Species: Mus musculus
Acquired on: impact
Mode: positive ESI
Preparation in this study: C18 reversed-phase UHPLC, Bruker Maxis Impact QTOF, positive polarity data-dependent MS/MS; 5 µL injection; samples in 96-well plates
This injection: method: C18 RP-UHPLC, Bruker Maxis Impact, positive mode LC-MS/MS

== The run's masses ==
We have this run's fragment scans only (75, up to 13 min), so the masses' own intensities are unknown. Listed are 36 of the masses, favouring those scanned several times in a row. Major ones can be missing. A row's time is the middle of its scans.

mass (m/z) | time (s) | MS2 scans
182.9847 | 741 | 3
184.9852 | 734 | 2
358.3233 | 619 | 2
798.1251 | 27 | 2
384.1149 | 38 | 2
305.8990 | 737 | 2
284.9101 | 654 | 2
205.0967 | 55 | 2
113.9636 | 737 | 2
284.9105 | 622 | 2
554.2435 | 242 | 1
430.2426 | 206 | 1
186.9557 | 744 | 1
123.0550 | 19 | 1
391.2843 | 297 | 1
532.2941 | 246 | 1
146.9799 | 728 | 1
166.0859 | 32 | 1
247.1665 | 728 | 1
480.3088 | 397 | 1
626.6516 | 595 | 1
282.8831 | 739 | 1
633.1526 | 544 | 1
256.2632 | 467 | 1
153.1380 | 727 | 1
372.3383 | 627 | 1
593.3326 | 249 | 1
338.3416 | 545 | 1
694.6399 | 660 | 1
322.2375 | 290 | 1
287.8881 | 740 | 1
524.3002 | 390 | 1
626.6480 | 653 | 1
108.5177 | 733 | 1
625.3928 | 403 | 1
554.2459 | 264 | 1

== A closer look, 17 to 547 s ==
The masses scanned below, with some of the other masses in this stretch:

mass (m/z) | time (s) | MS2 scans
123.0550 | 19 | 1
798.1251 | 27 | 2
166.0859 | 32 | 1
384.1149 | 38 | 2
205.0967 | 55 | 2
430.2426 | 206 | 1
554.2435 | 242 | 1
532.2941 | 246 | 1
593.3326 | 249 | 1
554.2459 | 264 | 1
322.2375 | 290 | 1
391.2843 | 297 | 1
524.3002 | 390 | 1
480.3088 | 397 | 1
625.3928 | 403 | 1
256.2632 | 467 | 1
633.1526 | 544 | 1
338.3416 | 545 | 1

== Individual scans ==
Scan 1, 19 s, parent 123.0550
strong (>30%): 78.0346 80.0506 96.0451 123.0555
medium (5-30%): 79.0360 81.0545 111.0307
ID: Ion formula probably C6H7N2O+. A better scan would help confirm this.

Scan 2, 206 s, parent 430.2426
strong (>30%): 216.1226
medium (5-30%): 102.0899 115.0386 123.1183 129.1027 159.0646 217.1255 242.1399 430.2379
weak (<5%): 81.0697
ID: Likely COC(=O)CCC(=O)OCCN1C(C)(C)CC(OC(=O)CCC(=O)OC)CC1(C)C (C21H35NO8, [M+H]+). Estimated probability 0.78.
Peak formulas, by exact mass: 81.0697: C6H9+; 115.0386: C5H7O3+ (*C(=O)CCC(=O)OC); 159.0646: C7H11O4+ (*CCOC(=O)CCC(=O)OC); 216.1226: C10H18NO4+; 242.1399: C12H20NO4+
Candidates for C21H35NO8 [M+H]+, with the chance of each: COC(=O)CCC(=O)OCCN1C(C)(C)CC(OC(=O)CCC(=O)OC)CC1(C)C, p=0.78; none of these, p=0.22

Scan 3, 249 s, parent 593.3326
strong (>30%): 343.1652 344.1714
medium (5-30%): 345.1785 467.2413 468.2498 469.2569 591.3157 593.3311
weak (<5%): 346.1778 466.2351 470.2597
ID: Ion C33H45N4O6+, likely [M+H]+ of C33H44N4O6; structure open. Estimated probability 0.88.
Peak formulas, by exact mass: 343.1652: C19H23N2O4+; 344.1714: C19H24N2O4+•; 345.1785: C14H25N4O6+; 468.2498: C26H34N3O5+; 593.3311: C33H45N4O6+ (precursor)
Candidates for C33H44N4O6 [M+H]+, with the chance of each: CCC1=C(C)C(=O)NC1CC1=NC(=Cc2[nH]c(CC3NC(=O)C(CC)C3C)c(C)c2CCC(=O)O)C(CCC(=O)O)=C1C (in silico), p=0.12; CCC=C(C)C(Cc1[nH]c(C=C2N=C(CC3NC(=O)C(C)=C3CC)C(C)=C2CCC(=O)O)c(CCC(=O)O)c1C)NC=O, p=0.04; none of these, p=0.84

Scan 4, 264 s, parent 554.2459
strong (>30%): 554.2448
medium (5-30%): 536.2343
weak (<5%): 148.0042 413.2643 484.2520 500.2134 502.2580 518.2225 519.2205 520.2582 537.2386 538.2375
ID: Losses from the precursor: H2O to 536.2343, H2S to 520.2582, 3 H2O to 500.2134.

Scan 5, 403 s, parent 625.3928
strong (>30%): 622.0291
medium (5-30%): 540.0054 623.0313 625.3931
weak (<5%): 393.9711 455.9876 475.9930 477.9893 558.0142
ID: Ion formula probably C34H57O10+. This spectrum alone may not be enough to confirm it. Some main peaks are unassigned, so the spectrum may be mixed.

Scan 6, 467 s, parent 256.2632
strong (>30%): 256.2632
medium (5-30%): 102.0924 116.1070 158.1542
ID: Ion C16H34NO+, likely [M+H]+ of C16H33NO; structure open.

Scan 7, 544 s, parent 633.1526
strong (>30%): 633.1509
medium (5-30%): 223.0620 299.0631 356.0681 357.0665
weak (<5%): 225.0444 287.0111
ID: Likely siloxane background ion. Estimated probability 0.95.

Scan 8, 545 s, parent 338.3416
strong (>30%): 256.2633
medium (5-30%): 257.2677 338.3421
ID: Likely N-cyclohexylhexadecanamide, CCCCCCCCCCCCCCCC(=O)NC1CCCCC1 or a close isomer (C22H43NO, [M+H]+). Estimated probability 0.75.
Peak formulas, by exact mass: 256.2633: C16H34NO+ (C6H10 lost); 338.3421: C22H44NO+ (precursor)

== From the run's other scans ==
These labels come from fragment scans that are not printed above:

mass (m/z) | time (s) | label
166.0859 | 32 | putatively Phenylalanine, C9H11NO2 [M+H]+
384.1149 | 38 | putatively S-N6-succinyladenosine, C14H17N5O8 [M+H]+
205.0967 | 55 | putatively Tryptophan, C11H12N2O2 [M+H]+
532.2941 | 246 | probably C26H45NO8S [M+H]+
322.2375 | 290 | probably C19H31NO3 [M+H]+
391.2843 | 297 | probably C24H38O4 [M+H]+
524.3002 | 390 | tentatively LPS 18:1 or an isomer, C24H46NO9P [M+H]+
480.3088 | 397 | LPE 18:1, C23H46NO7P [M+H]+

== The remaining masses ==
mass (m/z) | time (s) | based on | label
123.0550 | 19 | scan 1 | tentatively C6H7N2O+
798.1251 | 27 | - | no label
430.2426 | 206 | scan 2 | likely COC(=O)CCC(=O)OCCN1C(C)(C)CC(OC(=O)CCC(=O)OC)CC1(C)C, C21H35NO8 [M+H]+, usually a lab contaminant
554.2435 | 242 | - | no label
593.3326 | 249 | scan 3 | probably C33H44N4O6 [M+H]+
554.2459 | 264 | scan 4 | no label
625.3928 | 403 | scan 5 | tentatively C34H57O10+ (the spectrum may be mixed)
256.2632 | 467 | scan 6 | probably C16H33NO [M+H]+
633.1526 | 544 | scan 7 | probably a siloxane background ion
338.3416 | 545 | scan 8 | likely N-cyclohexylhexadecanamide or an isomer, C22H43NO [M+H]+, usually a lab contaminant